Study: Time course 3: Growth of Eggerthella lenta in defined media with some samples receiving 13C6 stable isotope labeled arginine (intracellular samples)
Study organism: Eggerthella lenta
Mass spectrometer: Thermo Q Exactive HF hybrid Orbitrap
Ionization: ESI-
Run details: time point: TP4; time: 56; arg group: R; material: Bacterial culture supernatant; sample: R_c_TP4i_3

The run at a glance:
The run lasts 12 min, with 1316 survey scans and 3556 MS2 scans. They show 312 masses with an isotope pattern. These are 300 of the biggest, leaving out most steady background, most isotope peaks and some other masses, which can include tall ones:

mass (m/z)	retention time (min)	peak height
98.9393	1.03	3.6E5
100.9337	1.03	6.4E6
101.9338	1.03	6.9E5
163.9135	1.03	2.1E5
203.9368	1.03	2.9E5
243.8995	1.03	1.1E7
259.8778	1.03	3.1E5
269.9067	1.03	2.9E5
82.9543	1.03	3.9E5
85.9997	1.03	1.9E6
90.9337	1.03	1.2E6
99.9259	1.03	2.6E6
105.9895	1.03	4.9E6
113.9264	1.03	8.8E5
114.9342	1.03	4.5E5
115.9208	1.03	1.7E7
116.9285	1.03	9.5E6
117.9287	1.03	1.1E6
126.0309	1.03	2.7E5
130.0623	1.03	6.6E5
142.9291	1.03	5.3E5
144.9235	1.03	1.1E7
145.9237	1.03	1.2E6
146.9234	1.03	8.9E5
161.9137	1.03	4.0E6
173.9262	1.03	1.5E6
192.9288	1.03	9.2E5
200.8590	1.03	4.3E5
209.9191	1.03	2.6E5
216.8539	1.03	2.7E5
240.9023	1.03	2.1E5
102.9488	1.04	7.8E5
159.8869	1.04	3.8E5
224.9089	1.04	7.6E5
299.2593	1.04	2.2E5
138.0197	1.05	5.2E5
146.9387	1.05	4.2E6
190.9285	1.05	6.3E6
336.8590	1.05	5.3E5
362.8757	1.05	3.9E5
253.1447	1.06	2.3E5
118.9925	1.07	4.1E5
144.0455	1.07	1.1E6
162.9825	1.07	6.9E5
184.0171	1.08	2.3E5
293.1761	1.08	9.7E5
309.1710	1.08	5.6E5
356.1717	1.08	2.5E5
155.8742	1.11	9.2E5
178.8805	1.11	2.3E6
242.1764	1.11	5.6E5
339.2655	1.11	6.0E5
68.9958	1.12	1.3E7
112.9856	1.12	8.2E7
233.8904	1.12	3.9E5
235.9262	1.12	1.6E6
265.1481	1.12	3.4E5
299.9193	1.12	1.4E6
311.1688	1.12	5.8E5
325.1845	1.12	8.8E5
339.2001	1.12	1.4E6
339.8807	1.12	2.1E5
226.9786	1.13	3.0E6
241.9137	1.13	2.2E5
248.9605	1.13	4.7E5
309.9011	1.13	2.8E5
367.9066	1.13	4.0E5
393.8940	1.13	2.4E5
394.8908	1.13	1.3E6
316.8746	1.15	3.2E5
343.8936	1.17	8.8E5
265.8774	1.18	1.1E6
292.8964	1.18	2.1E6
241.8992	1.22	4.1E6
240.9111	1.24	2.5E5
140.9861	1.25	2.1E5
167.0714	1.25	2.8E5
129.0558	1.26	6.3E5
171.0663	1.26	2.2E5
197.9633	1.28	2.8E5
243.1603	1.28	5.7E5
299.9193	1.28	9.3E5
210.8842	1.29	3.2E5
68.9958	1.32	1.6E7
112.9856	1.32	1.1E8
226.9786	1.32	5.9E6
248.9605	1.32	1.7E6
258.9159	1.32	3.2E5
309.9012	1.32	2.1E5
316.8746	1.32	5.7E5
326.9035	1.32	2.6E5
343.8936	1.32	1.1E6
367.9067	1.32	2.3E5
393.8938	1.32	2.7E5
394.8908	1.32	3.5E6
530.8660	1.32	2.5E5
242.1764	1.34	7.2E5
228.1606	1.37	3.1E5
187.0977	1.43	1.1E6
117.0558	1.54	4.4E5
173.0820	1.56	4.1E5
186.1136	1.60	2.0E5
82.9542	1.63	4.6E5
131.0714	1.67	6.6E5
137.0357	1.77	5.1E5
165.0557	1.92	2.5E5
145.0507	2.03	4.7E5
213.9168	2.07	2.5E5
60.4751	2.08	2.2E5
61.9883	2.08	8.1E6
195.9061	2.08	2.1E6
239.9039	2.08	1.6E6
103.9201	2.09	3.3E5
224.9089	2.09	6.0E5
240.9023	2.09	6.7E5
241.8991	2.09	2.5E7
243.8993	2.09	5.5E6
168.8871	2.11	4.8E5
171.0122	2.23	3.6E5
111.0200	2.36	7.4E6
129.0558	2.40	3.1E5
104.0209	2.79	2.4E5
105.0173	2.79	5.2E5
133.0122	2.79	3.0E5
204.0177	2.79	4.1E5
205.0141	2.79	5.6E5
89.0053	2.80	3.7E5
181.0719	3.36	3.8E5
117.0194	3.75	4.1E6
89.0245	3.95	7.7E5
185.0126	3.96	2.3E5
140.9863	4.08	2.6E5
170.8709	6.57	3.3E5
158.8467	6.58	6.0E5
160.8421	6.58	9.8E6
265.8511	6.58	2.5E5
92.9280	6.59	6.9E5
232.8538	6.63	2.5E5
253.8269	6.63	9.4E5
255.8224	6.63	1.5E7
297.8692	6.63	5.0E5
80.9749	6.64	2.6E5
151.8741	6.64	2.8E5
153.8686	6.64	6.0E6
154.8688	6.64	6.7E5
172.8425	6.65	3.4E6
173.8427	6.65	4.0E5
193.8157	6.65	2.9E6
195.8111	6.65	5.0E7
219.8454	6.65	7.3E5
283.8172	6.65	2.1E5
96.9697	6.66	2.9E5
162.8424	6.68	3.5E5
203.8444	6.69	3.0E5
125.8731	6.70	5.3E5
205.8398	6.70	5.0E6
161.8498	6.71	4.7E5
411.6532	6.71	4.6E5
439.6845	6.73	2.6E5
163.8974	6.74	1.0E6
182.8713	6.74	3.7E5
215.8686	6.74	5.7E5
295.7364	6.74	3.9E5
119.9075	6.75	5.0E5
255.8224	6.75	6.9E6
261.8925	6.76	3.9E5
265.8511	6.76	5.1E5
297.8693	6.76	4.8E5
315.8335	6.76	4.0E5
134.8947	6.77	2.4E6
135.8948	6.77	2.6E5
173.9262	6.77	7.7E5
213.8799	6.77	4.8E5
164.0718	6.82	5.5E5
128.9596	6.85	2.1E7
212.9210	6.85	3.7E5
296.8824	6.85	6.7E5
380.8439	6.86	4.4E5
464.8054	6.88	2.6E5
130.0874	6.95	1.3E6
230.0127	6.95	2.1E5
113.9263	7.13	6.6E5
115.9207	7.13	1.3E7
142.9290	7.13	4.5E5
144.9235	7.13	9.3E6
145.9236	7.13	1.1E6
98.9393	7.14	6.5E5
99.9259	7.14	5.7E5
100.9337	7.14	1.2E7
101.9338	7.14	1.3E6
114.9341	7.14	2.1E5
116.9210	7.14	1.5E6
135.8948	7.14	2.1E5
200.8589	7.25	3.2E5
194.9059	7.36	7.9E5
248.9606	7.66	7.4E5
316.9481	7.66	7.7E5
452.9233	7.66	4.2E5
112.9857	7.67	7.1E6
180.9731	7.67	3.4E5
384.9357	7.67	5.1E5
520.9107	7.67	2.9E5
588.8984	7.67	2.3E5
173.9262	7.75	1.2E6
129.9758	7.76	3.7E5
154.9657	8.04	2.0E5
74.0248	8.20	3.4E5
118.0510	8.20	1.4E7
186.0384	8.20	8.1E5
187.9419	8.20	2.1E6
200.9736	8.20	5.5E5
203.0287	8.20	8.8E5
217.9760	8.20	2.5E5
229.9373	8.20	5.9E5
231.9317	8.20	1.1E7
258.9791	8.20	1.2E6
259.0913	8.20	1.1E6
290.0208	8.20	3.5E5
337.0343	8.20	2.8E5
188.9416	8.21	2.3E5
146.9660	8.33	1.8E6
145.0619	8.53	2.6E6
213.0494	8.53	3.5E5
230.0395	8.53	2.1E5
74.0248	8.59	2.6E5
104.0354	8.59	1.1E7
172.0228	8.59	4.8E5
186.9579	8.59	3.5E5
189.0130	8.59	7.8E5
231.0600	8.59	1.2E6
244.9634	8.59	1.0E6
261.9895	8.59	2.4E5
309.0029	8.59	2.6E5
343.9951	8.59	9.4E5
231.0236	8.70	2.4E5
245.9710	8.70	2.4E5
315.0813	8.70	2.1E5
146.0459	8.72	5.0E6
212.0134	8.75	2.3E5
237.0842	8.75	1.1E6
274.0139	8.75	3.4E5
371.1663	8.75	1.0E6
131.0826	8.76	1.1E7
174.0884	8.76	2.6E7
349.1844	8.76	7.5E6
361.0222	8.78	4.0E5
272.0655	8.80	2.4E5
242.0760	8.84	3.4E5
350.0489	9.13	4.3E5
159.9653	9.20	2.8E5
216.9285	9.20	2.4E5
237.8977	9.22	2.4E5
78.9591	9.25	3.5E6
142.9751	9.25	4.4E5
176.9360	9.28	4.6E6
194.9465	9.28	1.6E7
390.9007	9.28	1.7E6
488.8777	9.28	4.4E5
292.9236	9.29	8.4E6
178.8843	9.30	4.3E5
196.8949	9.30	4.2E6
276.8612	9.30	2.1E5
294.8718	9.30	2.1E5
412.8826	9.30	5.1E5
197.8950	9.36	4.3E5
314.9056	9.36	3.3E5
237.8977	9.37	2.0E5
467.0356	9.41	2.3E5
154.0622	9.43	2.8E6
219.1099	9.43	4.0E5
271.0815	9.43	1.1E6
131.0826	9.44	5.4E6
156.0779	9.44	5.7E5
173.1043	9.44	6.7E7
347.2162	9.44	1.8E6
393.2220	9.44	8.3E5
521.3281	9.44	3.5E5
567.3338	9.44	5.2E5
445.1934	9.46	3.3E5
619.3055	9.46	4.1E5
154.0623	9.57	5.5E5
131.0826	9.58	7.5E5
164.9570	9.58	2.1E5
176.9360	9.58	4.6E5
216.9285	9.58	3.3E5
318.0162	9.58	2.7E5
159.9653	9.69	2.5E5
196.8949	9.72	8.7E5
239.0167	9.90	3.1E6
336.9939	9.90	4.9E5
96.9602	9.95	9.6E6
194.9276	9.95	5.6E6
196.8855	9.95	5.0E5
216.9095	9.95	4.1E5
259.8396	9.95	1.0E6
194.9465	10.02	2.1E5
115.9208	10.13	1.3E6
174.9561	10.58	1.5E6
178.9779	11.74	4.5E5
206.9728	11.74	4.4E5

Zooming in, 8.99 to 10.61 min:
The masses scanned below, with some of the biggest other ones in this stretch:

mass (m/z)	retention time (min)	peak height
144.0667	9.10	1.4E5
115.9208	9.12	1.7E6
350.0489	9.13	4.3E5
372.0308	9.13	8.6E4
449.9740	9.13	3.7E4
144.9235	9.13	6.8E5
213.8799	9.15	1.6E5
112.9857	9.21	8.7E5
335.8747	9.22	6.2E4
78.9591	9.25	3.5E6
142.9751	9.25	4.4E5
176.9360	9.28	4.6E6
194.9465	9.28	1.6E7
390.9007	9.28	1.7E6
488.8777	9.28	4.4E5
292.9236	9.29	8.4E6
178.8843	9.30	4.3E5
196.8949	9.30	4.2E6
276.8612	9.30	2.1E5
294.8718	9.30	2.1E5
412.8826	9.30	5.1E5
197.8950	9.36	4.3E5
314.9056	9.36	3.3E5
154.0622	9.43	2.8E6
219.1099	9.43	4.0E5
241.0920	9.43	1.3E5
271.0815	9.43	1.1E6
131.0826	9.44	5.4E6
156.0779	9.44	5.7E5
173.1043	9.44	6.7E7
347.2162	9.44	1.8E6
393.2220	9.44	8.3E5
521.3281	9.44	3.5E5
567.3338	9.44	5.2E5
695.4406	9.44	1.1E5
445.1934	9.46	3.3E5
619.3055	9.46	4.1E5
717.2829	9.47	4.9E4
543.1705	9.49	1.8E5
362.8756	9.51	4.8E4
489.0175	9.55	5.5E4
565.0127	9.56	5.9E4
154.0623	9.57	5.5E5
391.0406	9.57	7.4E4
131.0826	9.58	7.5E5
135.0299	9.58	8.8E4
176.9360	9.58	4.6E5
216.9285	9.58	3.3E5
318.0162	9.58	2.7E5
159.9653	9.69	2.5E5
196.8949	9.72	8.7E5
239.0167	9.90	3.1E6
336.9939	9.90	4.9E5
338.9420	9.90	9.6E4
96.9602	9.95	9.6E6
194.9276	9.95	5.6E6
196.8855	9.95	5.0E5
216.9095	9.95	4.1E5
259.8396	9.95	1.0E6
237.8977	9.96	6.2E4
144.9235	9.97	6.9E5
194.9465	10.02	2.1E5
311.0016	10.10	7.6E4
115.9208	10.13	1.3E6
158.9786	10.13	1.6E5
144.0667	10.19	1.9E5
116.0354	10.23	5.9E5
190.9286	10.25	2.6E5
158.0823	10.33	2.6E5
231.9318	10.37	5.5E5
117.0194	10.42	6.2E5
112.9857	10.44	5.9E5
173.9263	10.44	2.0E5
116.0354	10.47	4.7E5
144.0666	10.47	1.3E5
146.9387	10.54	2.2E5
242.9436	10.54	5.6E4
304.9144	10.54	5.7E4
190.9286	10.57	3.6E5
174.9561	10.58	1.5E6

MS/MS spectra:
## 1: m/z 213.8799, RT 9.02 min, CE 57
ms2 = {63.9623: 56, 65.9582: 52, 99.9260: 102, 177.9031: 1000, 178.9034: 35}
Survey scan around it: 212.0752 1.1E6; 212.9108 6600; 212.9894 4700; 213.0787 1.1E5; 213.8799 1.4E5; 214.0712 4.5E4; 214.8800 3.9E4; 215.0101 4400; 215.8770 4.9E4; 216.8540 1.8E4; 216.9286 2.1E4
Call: Likely inorganic or metal-containing ion. (p = 0.80)

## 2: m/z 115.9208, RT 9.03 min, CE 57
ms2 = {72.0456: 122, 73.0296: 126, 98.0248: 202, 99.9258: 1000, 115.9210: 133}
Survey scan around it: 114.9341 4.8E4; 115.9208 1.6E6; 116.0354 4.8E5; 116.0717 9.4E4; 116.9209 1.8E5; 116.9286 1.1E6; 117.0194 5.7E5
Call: Not annotated.

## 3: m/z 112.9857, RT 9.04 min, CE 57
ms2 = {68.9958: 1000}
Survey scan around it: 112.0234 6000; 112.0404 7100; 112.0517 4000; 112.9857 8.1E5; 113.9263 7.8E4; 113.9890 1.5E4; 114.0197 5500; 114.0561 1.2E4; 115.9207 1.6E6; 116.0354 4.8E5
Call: [M-H]- of C2HF3O2, probably Trifluoroacetic acid, O=C(O)C(F)(F)F. (p = 0.76).
Structure candidates for C2HF3O2 [M-H]-, most likely first:
  Trifluoroacetic acid, O=C(O)C(F)(F)F: 76%
  something else: 24%
Annotated peaks:
  m/z 68.9958 CF3- (loss of CO2)

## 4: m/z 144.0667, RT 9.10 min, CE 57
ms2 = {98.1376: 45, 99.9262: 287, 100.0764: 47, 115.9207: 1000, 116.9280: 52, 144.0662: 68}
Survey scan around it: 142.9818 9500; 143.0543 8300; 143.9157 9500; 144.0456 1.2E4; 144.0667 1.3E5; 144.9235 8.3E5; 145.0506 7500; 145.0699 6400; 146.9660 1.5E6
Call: Tentative composition C6H10NO3-. A better scan would help confirm this. Some main peaks are unassigned, so the spectrum may be mixed.

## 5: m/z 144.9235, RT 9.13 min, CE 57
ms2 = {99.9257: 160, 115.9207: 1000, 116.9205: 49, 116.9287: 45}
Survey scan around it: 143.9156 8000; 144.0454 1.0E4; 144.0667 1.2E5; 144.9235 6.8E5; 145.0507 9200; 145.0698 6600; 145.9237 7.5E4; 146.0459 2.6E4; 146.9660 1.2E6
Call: Likely inorganic or metal-containing ion. (p = 0.80)

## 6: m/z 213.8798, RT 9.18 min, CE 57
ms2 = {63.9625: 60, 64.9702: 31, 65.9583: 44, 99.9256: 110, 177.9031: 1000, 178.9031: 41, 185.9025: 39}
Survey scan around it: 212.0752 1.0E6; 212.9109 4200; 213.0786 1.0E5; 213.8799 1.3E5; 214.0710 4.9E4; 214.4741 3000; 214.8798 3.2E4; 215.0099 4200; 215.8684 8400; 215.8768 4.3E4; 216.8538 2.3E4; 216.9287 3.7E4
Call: Likely inorganic or metal-containing ion. (p = 0.80)

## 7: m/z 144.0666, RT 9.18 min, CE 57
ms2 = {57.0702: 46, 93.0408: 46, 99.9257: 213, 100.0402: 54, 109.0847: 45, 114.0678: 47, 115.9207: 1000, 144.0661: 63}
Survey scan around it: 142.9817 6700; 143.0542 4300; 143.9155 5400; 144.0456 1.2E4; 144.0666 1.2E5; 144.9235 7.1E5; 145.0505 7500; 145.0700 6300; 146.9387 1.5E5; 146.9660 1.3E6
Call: Tentative composition C6H10NO3-. A better scan would help confirm this. Some main peaks are unassigned, so the spectrum may be mixed.

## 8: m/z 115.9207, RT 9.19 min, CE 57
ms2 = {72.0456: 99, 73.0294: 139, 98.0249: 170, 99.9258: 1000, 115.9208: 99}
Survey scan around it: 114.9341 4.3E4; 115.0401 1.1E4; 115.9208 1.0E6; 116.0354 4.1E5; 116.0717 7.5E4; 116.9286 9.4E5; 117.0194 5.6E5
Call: Not annotated.

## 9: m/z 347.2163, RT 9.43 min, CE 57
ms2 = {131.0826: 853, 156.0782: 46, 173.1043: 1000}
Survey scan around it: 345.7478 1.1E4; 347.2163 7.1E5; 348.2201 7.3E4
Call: Composition C12H27N8O4-; not identified further. (p = 1.00).
Annotated peaks:
  m/z 131.0826 C5H11N2O2-
  m/z 156.0782 C6H10N3O2-
  m/z 173.1043 C6H13N4O2-

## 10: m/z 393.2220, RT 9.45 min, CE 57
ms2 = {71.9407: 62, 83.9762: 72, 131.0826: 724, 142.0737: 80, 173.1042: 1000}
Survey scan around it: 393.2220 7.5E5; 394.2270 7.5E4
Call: Appears at about the same time as scan 9, and together they fit one molecule, C12H28N8O4, as [M-H]- there and [M+HCOO]- here. That would make the ion C13H29N8O6-.
Annotated peaks:
  m/z 131.0826 C5H11N2O2-
  m/z 173.1042 C6H13N4O2-

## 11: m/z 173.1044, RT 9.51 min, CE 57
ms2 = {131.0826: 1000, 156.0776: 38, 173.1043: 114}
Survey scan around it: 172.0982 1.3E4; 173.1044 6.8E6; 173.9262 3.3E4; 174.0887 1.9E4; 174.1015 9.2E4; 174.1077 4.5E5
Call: Composition C6H13N4O2-; not identified further. (p = 1.00).
Annotated peaks:
  m/z 131.0826 C5H11N2O2- (loss of CH2N2)
  m/z 173.1043 precursor

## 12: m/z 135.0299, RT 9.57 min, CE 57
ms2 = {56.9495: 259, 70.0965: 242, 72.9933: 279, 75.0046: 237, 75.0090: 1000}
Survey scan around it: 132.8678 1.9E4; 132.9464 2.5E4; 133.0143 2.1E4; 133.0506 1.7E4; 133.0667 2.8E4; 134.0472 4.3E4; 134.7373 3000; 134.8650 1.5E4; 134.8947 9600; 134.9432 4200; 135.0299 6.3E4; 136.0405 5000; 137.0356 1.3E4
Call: Composition C4H7O5-; not identified further. (p = 1.00).
Annotated peaks:
  m/z 72.9933 C2HO3- (loss of C2H6O2)
  m/z 75.0090 C2H3O3- (loss of C2H4O2)

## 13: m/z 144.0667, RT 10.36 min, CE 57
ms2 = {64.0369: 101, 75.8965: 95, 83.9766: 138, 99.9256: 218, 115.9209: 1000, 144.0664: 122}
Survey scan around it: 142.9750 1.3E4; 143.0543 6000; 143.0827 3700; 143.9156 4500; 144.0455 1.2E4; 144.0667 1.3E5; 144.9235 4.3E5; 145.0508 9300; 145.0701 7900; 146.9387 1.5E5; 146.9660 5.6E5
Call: Composition C6H10NO3-; not identified further. A better scan would help confirm this. Some main peaks are unassigned, so the spectrum may be mixed.

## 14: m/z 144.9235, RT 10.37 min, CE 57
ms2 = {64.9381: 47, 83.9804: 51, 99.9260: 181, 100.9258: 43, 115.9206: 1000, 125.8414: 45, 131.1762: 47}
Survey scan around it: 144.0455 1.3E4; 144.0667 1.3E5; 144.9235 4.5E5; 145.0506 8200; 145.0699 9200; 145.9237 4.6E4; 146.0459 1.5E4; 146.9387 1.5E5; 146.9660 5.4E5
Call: Likely inorganic or metal-containing ion. (p = 0.80)

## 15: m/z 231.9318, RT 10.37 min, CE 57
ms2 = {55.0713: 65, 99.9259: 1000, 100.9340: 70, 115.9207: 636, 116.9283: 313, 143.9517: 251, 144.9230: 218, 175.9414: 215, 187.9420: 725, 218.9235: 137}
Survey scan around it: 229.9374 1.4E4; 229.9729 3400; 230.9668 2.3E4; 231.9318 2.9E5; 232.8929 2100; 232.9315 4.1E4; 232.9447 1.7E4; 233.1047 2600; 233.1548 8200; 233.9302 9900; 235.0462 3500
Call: Likely inorganic or metal-containing ion. (p = 0.80)

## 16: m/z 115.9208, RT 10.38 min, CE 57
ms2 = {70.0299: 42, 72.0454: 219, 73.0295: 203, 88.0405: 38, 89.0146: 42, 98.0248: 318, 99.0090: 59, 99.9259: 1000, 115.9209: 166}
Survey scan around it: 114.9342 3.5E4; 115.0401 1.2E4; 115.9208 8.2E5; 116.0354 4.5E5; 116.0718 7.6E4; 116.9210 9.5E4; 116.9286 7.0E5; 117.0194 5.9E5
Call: Unknown.

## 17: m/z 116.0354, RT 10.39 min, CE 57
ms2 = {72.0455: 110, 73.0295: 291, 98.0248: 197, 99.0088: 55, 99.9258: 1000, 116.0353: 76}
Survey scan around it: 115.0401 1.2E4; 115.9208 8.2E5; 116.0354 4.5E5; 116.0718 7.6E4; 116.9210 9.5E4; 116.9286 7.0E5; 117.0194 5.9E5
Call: Composition C4H6NO3-; not identified further. Some main peaks are unassigned, so the spectrum may be mixed. The spectrum may be mixed.

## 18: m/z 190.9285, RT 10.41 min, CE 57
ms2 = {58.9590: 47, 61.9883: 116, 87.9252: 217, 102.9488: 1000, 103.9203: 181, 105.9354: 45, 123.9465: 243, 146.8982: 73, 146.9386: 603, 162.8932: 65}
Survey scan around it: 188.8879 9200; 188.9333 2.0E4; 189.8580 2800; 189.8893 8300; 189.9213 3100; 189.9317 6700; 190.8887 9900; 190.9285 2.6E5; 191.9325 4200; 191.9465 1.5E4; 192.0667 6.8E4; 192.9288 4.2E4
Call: Likely inorganic or metal-containing ion. (p = 0.80)

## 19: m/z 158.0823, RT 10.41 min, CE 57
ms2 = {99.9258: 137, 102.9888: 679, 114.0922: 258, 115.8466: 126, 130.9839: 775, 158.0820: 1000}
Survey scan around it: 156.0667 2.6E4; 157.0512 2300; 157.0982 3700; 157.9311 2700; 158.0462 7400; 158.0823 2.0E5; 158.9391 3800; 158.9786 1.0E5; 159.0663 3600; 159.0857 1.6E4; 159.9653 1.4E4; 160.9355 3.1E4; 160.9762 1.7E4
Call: Tentative composition C7H12NO3-. A better scan would help confirm this. Some main peaks are unassigned, so the spectrum may be mixed.

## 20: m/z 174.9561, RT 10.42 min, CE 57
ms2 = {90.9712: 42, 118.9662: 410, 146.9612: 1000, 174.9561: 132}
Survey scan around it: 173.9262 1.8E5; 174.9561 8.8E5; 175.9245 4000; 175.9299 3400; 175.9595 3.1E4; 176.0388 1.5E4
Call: Probably not a sample metabolite as such: calcium adduct ion, CaC3H3O6-. (p = 0.89)

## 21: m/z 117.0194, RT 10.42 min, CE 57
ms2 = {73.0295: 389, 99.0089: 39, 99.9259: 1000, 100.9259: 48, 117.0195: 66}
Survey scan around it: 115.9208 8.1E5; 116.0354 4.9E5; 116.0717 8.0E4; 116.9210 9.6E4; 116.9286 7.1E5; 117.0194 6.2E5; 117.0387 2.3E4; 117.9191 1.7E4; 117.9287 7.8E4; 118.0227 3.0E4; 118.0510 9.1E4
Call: [M-H]- of C4H6O4, probably Succinic acid, O=C(O)CCC(=O)O. The spectrum may be mixed.

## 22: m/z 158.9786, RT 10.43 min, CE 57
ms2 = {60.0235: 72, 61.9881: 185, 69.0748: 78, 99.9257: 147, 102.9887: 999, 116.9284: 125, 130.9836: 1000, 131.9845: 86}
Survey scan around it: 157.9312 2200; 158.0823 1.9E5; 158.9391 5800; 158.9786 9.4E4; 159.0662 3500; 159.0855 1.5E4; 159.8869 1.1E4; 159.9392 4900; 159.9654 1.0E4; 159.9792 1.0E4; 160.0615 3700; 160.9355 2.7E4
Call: Probably not a sample metabolite as such: magnesium adduct ion, MgC3H3O6-. (p = 0.68)

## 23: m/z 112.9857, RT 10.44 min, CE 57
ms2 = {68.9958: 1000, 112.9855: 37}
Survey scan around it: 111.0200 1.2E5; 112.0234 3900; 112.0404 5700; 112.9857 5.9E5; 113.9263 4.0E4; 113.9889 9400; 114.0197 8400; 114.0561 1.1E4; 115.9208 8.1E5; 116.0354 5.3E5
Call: [M-H]- of C2HF3O2, probably Trifluoroacetic acid, O=C(O)C(F)(F)F. (p = 0.76).
Structure candidates for C2HF3O2 [M-H]-, most likely first:
  Trifluoroacetic acid, O=C(O)C(F)(F)F: 76%
  something else: 24%
Annotated peaks:
  m/z 68.9958 CF3- (loss of CO2)
  m/z 112.9855 precursor

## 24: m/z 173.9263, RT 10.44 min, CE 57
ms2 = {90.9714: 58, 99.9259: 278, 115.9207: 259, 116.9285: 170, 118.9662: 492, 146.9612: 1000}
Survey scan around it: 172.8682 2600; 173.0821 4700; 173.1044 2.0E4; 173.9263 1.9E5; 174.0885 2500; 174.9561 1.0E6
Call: Likely inorganic or metal-containing ion. (p = 0.80)

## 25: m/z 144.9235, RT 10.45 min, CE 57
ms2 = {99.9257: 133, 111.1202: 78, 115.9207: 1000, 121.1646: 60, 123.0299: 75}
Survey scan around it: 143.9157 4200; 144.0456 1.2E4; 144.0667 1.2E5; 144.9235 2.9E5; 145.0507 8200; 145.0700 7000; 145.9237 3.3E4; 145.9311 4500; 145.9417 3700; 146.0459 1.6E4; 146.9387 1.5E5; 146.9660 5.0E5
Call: Likely inorganic or metal-containing ion. (p = 0.65)

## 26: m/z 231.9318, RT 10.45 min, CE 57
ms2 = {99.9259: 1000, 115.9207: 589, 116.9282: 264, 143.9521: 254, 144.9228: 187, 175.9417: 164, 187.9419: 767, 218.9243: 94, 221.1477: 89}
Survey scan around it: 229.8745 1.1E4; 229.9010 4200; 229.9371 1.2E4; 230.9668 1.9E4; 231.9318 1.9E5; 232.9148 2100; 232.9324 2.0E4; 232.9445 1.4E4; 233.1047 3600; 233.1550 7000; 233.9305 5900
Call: Likely inorganic or metal-containing ion. (p = 0.80)

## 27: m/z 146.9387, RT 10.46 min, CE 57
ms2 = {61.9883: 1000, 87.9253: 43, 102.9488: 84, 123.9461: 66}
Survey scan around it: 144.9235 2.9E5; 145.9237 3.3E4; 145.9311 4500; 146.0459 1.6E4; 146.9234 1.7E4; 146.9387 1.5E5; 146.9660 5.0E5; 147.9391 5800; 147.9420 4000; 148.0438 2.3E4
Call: Likely inorganic or metal-containing ion. (p = 0.80) The spectrum may be mixed.

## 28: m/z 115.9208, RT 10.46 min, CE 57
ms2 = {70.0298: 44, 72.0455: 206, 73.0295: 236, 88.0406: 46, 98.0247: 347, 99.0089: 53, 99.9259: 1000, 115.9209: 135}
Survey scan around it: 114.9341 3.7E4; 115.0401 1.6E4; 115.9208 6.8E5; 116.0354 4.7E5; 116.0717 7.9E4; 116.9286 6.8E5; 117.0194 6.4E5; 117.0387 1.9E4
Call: No annotation.

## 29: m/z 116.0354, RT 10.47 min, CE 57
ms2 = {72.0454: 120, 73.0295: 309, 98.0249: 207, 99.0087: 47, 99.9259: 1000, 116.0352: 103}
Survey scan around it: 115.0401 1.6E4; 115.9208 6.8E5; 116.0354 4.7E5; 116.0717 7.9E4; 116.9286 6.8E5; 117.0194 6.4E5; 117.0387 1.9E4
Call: Composition C4H6NO3-; not identified further. Some main peaks are unassigned, so the spectrum may be mixed. The spectrum may be mixed.

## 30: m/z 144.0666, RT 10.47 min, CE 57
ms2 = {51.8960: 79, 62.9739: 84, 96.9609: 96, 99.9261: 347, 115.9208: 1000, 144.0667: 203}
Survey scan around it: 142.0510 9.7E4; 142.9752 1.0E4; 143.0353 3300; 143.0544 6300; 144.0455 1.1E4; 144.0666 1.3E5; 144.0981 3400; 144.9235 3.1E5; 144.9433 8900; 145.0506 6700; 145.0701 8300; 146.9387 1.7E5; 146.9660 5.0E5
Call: Tentative composition C6H10NO3-. A better scan would help confirm this. Some main peaks are unassigned, so the spectrum may be mixed.

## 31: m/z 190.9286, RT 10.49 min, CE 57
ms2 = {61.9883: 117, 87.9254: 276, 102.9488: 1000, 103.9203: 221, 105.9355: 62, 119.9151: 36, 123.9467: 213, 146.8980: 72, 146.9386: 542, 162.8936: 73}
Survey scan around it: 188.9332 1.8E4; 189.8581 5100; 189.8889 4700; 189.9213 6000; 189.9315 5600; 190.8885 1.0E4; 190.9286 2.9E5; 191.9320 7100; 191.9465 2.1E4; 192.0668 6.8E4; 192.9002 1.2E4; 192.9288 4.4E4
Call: Likely inorganic or metal-containing ion. (p = 0.80)

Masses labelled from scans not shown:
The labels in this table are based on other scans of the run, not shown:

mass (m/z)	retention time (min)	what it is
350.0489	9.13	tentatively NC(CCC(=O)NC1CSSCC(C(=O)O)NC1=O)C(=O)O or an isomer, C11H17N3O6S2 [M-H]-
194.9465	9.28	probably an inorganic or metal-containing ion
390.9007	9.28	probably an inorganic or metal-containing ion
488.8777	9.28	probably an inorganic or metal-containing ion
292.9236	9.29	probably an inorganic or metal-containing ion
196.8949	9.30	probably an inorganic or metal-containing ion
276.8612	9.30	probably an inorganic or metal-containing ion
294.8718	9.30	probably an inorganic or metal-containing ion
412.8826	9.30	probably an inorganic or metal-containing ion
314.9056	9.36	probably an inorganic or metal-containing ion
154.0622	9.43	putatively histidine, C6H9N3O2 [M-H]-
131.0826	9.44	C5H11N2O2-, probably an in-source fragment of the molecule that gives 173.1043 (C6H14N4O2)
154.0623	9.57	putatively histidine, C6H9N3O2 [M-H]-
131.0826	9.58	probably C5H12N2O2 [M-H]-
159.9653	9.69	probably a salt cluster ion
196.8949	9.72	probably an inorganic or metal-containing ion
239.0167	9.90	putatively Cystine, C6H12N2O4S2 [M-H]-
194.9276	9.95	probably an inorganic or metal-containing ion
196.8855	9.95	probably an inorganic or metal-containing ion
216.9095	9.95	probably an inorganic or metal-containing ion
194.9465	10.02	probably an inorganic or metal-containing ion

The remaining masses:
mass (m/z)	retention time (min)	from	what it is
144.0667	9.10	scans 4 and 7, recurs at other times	tentatively C6H10NO3- (the spectrum may be mixed) (perhaps background, or a peak's tail)
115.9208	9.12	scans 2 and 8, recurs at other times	not assigned (perhaps background, or a peak's tail)
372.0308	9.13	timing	probably [M+Na-2H]- of the molecule that gives 350.0489 (tentatively NC(CCC(=O)NC1CSSCC(C(=O)O)NC1=O)C(=O)O or an isomer)
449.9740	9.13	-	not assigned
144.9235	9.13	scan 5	probably an inorganic or metal-containing ion
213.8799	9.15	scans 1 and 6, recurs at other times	probably an inorganic or metal-containing ion (perhaps background, or a peak's tail)
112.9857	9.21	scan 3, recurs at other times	likely Trifluoroacetic acid, C2HF3O2 [M-H]-, usually a lab contaminant (perhaps background, or a peak's tail)
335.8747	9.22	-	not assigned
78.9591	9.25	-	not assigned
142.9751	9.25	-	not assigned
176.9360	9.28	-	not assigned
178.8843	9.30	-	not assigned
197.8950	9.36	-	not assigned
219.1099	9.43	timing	probably [M+HCOO]- of the molecule that gives 173.1043 (C6H14N4O2)
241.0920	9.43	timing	probably [M-H+HCOONa]- of the molecule that gives 173.1043 (C6H14N4O2)
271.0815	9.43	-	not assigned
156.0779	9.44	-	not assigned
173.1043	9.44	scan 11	C6H13N4O2-, which with 219.1099, 241.0920, 347.2162 and 131.0826 fits [M-H]- of C6H14N4O2
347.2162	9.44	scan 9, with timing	probably [2M-H]- of the molecule that gives 173.1043 (C6H14N4O2)
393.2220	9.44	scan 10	probably C13H29N8O6-, which with 695.4406 fits [M+HCOO]- of C12H28N8O4
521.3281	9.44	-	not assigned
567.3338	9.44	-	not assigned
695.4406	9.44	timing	probably [2M-H]- of the molecule that gives 393.2220 (C12H28N8O4)
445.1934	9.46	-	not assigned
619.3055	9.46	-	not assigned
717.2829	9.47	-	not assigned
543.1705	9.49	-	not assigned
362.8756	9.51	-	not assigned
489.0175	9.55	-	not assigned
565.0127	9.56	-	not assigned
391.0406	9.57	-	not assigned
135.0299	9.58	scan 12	C4H7O5-
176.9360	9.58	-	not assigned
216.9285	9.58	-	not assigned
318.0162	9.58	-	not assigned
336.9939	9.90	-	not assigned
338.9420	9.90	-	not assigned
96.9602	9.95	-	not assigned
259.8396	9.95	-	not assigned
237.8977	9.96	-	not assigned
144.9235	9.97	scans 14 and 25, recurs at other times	probably an inorganic or metal-containing ion (perhaps background, or a peak's tail)
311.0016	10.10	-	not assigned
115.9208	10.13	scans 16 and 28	not assigned
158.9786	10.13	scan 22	probably a magnesium adduct ion
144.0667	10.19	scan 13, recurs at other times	probably C6H10NO3- (the spectrum may be mixed) (perhaps background, or a peak's tail)
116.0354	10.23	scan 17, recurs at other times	probably C4H6NO3- (the spectrum may be mixed) (perhaps background, or a peak's tail)
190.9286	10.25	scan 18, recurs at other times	probably an inorganic or metal-containing ion (perhaps background, or a peak's tail)
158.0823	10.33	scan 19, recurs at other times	tentatively C7H12NO3- (the spectrum may be mixed) (perhaps background, or a peak's tail)
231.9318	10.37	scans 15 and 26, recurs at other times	probably an inorganic or metal-containing ion (perhaps background, or a peak's tail)
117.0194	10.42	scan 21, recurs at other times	likely Succinic acid, C4H6O4 [M-H]- (the spectrum may be mixed) (perhaps background, or a peak's tail)
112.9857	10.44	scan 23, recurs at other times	likely Trifluoroacetic acid, C2HF3O2 [M-H]-, usually a lab contaminant (perhaps background, or a peak's tail)
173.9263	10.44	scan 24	probably an inorganic or metal-containing ion
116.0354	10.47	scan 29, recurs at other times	probably C4H6NO3- (the spectrum may be mixed) (perhaps background, or a peak's tail)
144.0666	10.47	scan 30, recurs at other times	tentatively C6H10NO3- (the spectrum may be mixed) (perhaps background, or a peak's tail)
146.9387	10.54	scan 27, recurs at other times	probably an inorganic or metal-containing ion (perhaps background, or a peak's tail)
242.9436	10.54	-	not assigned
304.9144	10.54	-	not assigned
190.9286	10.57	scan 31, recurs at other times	probably an inorganic or metal-containing ion (perhaps background, or a peak's tail)
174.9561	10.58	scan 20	probably a calcium adduct ion

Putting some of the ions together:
- At 9.13 min, 2 masses probably come from one molecule, tentatively NC(CCC(=O)NC1CSSCC(C(=O)O)NC1=O)C(=O)O or an isomer (C11H17N3O6S2): 350.0489 [M-H]- and 372.0308 [M+Na-2H]-.
- At 9.44 min, 5 masses probably come from one molecule, C6H14N4O2: 173.1043 [M-H]-, 219.1099 [M+HCOO]-, 241.0920 [M-H+HCOONa]-, 347.2162 [2M-H]- and 131.0826 fragment.
- At 9.44 min, 2 masses probably come from one molecule, C12H28N8O4: 393.2220 [M+HCOO]- and 695.4406 [2M-H]-.